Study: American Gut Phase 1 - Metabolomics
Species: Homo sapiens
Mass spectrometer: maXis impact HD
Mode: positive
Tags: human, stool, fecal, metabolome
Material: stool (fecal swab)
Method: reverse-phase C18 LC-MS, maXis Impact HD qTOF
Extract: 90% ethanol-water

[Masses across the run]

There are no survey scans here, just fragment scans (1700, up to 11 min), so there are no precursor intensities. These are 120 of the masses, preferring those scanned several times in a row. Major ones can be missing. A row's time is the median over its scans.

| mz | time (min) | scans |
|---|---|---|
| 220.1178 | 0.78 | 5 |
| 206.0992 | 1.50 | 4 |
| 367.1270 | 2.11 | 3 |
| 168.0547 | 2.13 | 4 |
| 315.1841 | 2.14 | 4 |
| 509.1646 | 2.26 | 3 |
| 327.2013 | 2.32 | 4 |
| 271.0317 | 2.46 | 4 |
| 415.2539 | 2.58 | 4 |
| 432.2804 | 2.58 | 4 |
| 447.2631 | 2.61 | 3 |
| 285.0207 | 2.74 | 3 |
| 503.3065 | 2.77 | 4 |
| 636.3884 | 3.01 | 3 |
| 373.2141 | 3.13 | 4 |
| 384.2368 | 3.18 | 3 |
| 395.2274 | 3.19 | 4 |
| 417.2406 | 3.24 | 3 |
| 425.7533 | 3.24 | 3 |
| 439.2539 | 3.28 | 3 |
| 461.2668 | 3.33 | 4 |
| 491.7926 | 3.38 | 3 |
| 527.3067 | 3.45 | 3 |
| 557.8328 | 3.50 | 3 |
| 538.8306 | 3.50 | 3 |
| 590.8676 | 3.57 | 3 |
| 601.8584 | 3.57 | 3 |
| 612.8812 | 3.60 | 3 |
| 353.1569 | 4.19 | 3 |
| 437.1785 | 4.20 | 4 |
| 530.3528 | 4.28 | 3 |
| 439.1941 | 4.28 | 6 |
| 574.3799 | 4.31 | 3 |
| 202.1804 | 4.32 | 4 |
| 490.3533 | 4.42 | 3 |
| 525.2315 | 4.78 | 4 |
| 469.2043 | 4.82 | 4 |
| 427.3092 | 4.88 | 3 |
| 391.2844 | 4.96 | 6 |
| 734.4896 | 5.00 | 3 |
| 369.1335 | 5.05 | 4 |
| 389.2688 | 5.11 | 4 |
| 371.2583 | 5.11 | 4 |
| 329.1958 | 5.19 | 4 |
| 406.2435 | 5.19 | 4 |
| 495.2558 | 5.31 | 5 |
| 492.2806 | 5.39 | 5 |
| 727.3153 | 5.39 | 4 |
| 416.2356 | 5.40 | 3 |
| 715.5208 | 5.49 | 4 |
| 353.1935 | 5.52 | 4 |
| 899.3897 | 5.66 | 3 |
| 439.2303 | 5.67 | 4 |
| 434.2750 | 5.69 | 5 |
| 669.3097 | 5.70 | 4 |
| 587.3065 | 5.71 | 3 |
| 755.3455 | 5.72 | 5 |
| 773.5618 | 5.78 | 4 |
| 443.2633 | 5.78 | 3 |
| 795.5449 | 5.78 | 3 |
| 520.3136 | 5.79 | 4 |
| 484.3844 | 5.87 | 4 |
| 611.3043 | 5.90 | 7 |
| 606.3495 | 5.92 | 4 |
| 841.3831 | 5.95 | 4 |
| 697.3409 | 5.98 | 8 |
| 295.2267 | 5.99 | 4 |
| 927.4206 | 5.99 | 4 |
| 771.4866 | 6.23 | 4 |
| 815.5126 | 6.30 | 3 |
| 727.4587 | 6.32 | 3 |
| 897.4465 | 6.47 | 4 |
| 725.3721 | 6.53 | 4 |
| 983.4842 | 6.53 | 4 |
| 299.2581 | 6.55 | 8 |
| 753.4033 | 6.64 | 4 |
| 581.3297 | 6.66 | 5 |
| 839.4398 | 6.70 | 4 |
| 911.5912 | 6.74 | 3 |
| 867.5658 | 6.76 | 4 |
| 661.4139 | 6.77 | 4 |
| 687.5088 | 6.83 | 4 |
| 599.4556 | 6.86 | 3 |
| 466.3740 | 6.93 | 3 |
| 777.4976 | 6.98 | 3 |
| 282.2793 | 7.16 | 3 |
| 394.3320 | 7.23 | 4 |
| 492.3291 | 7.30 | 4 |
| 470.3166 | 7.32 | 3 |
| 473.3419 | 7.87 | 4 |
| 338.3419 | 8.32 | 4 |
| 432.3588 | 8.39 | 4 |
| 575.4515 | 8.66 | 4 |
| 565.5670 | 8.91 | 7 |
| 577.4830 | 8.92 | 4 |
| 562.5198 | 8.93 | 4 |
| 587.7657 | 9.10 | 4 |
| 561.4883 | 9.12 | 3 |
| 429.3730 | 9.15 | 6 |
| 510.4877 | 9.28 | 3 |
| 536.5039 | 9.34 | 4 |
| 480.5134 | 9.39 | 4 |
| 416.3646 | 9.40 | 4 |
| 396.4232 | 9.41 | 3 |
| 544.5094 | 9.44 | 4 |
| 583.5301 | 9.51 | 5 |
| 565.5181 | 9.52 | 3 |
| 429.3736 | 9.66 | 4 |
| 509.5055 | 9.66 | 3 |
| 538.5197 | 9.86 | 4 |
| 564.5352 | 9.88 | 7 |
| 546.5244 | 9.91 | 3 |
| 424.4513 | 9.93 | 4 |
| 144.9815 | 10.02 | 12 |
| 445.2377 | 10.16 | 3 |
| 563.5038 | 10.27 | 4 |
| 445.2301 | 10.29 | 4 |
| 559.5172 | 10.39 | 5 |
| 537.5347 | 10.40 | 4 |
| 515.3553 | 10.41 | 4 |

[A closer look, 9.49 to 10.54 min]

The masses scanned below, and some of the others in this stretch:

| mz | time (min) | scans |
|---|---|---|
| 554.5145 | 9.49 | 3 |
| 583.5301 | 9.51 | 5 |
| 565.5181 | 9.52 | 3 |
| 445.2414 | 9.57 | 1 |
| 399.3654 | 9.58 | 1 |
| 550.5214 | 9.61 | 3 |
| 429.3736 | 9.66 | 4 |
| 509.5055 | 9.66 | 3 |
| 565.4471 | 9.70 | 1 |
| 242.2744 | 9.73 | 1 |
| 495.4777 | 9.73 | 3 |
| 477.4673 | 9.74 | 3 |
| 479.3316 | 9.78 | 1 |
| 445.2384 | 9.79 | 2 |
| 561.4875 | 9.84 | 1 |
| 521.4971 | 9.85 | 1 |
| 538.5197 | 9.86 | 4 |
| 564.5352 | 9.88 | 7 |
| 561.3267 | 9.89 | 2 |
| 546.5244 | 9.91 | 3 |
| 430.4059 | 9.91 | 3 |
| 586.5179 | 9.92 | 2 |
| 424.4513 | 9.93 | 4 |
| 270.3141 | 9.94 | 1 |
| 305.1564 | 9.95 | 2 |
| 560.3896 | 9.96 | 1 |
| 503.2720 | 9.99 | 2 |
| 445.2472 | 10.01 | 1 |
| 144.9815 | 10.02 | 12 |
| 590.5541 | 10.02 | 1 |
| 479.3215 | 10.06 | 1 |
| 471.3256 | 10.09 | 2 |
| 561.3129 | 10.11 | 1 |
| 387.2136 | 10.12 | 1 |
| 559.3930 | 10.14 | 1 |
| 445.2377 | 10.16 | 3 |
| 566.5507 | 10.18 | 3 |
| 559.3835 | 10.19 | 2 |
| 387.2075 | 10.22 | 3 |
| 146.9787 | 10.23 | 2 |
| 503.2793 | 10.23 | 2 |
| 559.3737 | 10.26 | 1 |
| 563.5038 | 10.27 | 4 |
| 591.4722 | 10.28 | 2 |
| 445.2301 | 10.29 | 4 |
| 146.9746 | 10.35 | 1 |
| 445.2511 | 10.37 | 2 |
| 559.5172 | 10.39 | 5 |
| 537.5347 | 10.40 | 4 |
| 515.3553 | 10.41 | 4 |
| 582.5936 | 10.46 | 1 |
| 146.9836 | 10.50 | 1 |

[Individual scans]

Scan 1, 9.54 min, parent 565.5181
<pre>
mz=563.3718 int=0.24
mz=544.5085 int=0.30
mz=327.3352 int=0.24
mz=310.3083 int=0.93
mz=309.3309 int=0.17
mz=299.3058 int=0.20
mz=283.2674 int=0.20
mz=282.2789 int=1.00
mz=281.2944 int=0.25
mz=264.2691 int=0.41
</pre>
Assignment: Composition C36H69O4+; not identified further. This scan alone may not settle the call. Some main peaks are unassigned, so the spectrum may be mixed.

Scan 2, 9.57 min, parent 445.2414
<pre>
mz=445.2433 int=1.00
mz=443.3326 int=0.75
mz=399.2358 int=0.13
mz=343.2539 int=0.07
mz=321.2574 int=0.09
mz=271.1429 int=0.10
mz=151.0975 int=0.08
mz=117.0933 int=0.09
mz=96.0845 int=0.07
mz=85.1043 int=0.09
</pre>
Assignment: Mass differences fit CH2O2 to 399.2358. By mass alone: 151.0975 C7H11N4+. Formula: undetermined. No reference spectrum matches.

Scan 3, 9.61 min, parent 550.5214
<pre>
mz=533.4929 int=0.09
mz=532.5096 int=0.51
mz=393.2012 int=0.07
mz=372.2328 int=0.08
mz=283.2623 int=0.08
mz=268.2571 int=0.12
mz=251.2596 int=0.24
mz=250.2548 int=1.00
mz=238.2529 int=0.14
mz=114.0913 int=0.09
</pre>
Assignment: Ion formula probably C35H68NO3+.

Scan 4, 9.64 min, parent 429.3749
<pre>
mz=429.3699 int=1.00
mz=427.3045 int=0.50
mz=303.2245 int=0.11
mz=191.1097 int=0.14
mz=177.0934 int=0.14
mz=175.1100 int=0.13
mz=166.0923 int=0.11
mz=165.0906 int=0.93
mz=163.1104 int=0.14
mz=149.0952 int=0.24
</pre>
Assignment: Formula: undetermined. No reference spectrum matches.

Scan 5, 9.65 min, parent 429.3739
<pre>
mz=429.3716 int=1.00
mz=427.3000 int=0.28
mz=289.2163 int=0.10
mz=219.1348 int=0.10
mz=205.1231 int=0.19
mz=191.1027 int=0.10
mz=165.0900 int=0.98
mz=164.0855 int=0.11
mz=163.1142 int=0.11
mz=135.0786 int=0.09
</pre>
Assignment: Composition C29H49O2+; not identified further. This scan alone may not settle the call.

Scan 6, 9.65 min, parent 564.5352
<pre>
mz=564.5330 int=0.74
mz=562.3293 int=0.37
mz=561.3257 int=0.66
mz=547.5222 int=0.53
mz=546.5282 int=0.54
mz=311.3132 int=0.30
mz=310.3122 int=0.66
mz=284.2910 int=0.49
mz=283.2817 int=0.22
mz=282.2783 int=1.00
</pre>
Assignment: A weak lead: Cer 36:2;O2, C36H69NO3, [M+H]+.

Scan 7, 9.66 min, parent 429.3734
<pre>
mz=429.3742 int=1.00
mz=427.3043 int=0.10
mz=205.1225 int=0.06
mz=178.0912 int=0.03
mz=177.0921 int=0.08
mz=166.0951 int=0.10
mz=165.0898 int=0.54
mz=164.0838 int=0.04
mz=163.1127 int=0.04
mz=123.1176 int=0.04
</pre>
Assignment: Composition C29H49O2+; not identified further.

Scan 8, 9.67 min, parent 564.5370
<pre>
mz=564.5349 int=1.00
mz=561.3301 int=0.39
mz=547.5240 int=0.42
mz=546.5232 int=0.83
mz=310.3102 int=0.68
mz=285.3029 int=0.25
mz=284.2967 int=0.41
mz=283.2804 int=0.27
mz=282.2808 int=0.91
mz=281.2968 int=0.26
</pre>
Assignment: Ion formula probably C36H70NO3+.

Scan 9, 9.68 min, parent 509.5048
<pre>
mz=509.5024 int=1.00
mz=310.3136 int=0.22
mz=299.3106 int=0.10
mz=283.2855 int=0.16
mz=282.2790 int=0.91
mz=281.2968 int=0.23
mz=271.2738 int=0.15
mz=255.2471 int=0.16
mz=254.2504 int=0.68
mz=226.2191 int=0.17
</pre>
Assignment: Ion formula probably C32H65N2O2+. This scan alone may not settle the call.

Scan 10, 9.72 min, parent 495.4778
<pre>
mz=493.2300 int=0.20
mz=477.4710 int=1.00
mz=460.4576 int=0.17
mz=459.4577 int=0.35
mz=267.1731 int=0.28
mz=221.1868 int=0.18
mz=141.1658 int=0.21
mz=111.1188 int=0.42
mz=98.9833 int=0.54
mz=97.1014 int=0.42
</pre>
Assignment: Ion formula probably C32H63O3+.

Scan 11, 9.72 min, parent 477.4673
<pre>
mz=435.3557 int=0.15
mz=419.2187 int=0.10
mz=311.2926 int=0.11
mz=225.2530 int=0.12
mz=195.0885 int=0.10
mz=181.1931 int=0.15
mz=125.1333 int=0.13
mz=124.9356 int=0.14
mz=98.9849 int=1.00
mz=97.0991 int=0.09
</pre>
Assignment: Ion formula probably C32H61O2+. This ion alone may not settle the call. Some main peaks are unassigned, so the spectrum may be mixed.

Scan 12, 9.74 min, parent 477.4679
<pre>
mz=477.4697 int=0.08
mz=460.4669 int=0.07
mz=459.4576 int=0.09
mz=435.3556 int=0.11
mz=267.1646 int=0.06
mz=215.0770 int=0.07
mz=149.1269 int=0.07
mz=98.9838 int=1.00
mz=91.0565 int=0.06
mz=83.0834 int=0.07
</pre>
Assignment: Ion formula probably C32H61O2+. This ion alone may not settle the call. Some main peaks are unassigned, so the spectrum may be mixed.

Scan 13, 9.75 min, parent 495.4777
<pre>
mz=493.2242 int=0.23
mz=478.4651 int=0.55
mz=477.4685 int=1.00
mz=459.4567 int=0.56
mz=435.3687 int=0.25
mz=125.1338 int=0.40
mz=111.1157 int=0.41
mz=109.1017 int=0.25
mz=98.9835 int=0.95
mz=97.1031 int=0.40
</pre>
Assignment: A weak lead: FA 32:1;O, C32H62O3, [M+H]+.

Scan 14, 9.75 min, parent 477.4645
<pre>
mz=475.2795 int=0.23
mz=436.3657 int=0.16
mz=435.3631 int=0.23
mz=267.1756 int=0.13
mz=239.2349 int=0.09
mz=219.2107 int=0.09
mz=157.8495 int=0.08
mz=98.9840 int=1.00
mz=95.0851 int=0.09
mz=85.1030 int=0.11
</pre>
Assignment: Appears at about the same time as scan 13, and together they fit one molecule, C32H62O3, as [M+H]+ there and [M+H-H2O]+ here. The ion is then C32H61O2+.

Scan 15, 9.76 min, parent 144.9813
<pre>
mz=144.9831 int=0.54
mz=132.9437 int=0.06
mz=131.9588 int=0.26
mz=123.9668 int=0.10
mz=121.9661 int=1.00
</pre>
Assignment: Likely inorganic or metal-containing ion. Estimated probability 0.80.

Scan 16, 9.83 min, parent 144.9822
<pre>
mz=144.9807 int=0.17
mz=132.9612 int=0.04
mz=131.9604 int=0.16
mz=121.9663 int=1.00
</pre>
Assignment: Ion formula probably C2H7ClO3P+. This scan alone may not settle the call. Some main peaks are unassigned, so the spectrum may be mixed.

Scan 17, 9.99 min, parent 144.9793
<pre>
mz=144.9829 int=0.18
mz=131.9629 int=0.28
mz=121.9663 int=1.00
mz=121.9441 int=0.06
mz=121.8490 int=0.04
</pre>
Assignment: Likely inorganic or metal-containing ion. This scan alone may not settle the call. Estimated probability 0.67.

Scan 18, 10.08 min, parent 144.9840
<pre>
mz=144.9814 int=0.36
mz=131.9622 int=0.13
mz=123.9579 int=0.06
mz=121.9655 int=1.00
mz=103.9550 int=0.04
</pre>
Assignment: Likely inorganic or metal-containing ion. This scan alone may not settle the call. Estimated probability 0.74.

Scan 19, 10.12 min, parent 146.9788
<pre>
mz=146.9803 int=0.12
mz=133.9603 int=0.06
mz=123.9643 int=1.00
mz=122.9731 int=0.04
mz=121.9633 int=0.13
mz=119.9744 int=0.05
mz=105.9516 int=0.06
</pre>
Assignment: Likely inorganic or metal-containing ion. Estimated probability 0.80.

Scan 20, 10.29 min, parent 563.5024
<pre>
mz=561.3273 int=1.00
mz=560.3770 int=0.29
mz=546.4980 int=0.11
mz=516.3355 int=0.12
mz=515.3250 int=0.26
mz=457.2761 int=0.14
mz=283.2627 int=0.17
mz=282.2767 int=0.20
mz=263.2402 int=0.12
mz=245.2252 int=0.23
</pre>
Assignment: Composition C36H67O4+; not identified further. This scan alone may not settle the call. Some main peaks are unassigned, so the spectrum may be mixed.

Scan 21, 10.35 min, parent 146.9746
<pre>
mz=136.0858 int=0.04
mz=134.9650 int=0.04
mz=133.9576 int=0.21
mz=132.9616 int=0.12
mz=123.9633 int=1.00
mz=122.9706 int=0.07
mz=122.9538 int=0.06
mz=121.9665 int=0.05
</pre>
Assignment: Likely inorganic or metal-containing ion. Estimated probability 0.80.

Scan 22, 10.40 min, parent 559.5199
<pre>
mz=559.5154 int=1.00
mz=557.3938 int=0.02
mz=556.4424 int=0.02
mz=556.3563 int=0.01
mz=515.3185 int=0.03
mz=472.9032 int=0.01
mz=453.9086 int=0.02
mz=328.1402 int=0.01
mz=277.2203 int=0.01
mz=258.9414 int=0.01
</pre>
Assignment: Ion formula probably C34H68N2NaO2+. This ion alone may not settle the call.

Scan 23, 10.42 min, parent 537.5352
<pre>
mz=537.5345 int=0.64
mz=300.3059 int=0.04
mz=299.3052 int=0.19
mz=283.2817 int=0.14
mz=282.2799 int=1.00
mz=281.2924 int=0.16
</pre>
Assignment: Tentatively N-[2-(hexadecanoylamino)ethyl]hexadecanamide, CCCCCCCCCCCCCCCC(=O)NCCNC(=O)CCCCCCCCCCCCCCC or a related isomer (C34H68N2O2, [M+H]+). Estimated probability 0.63. Likely class: Fatty Acyls. This scan alone may not settle the call.
Assigned peaks:
- 282.2799: C18H36NO+
- 299.3052: C18H39N2O+
- 537.5345: precursor

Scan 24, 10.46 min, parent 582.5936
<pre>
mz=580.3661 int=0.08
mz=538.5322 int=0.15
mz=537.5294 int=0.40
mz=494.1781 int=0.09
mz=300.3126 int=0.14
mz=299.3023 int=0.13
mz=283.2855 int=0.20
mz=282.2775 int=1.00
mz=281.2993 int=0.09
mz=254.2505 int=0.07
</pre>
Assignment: Ion formula probably C36H76N3O2+. This scan alone may not settle the call.

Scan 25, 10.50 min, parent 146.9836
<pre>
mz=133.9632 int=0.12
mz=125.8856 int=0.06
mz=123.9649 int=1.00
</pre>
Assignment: Likely inorganic or metal-containing ion. This scan alone may not settle the call. Estimated probability 0.55.

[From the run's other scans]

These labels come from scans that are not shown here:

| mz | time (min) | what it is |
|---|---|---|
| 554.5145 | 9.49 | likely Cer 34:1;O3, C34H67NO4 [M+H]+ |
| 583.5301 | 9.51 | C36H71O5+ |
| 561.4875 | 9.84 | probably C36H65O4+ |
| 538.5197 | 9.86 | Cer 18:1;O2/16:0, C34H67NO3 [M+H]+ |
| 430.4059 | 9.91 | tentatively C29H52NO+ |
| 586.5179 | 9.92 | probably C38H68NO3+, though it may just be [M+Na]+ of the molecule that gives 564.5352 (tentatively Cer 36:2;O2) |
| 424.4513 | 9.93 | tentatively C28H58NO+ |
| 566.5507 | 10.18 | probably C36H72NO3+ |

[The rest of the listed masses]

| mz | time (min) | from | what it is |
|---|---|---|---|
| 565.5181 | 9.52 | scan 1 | probably C36H69O4+ (the spectrum may be mixed) |
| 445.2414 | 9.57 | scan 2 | unknown |
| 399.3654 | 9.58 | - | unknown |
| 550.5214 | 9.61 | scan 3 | tentatively C35H68NO3+ |
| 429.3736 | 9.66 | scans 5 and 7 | probably C29H49O2+ |
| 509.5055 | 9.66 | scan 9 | tentatively C32H65N2O2+ |
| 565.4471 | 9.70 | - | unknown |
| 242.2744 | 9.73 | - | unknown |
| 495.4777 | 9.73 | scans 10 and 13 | tentatively FA 32:1;O, C32H62O3 [M+H]+ |
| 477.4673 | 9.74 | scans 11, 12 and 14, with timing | probably [M+H-H2O]+ of the molecule that gives 495.4777 (tentatively FA 32:1;O) |
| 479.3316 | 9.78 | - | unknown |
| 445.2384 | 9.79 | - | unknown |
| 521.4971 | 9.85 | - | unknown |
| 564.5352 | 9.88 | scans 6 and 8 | tentatively Cer 36:2;O2, C36H69NO3 [M+H]+ |
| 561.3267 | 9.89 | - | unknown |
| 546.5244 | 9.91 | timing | probably [M+H-H2O]+ of the molecule that gives 564.5352 (tentatively Cer 36:2;O2) |
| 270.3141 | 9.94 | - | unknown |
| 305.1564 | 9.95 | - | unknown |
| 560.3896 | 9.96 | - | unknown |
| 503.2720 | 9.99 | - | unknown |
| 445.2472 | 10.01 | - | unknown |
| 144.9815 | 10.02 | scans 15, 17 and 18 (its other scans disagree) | probably an inorganic or metal-containing ion |
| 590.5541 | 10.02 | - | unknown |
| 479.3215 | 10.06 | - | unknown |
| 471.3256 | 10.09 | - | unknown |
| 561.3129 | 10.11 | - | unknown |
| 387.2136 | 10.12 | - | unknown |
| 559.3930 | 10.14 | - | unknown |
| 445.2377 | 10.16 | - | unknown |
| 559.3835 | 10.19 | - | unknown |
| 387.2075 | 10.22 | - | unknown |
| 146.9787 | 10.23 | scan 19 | probably an inorganic or metal-containing ion |
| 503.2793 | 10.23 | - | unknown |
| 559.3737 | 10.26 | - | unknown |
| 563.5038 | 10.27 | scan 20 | probably C36H67O4+ (the spectrum may be mixed) |
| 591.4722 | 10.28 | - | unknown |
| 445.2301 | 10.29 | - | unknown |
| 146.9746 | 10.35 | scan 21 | probably an inorganic or metal-containing ion |
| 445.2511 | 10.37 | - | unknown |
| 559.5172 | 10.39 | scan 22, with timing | probably [M+Na]+ of the molecule that gives 537.5347 (tentatively N-[2-(hexadecanoylamino)ethyl]hexadecanamide or an isomer), usually a lab contaminant |
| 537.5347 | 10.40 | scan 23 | tentatively N-[2-(hexadecanoylamino)ethyl]hexadecanamide or an isomer, C34H68N2O2 [M+H]+, usually a lab contaminant |
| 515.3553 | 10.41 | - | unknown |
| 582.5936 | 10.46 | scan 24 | tentatively C36H76N3O2+ |
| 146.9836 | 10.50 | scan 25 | probably an inorganic or metal-containing ion |

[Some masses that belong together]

- At 9.73 min, 2 masses probably come from one molecule, tentatively FA 32:1;O (C32H62O3): 495.4777 [M+H]+ and 477.4673 [M+H-H2O]+.
- At 9.88 min, 2 masses probably come from one molecule, tentatively Cer 36:2;O2 (C36H69NO3): 564.5352 [M+H]+ and 546.5244 [M+H-H2O]+.
- At 10.40 min, 2 masses probably come from one molecule, tentatively N-[2-(hexadecanoylamino)ethyl]hexadecanamide or an isomer (C34H68N2O2), usually a lab contaminant: 537.5347 [M+H]+ and 559.5172 [M+Na]+.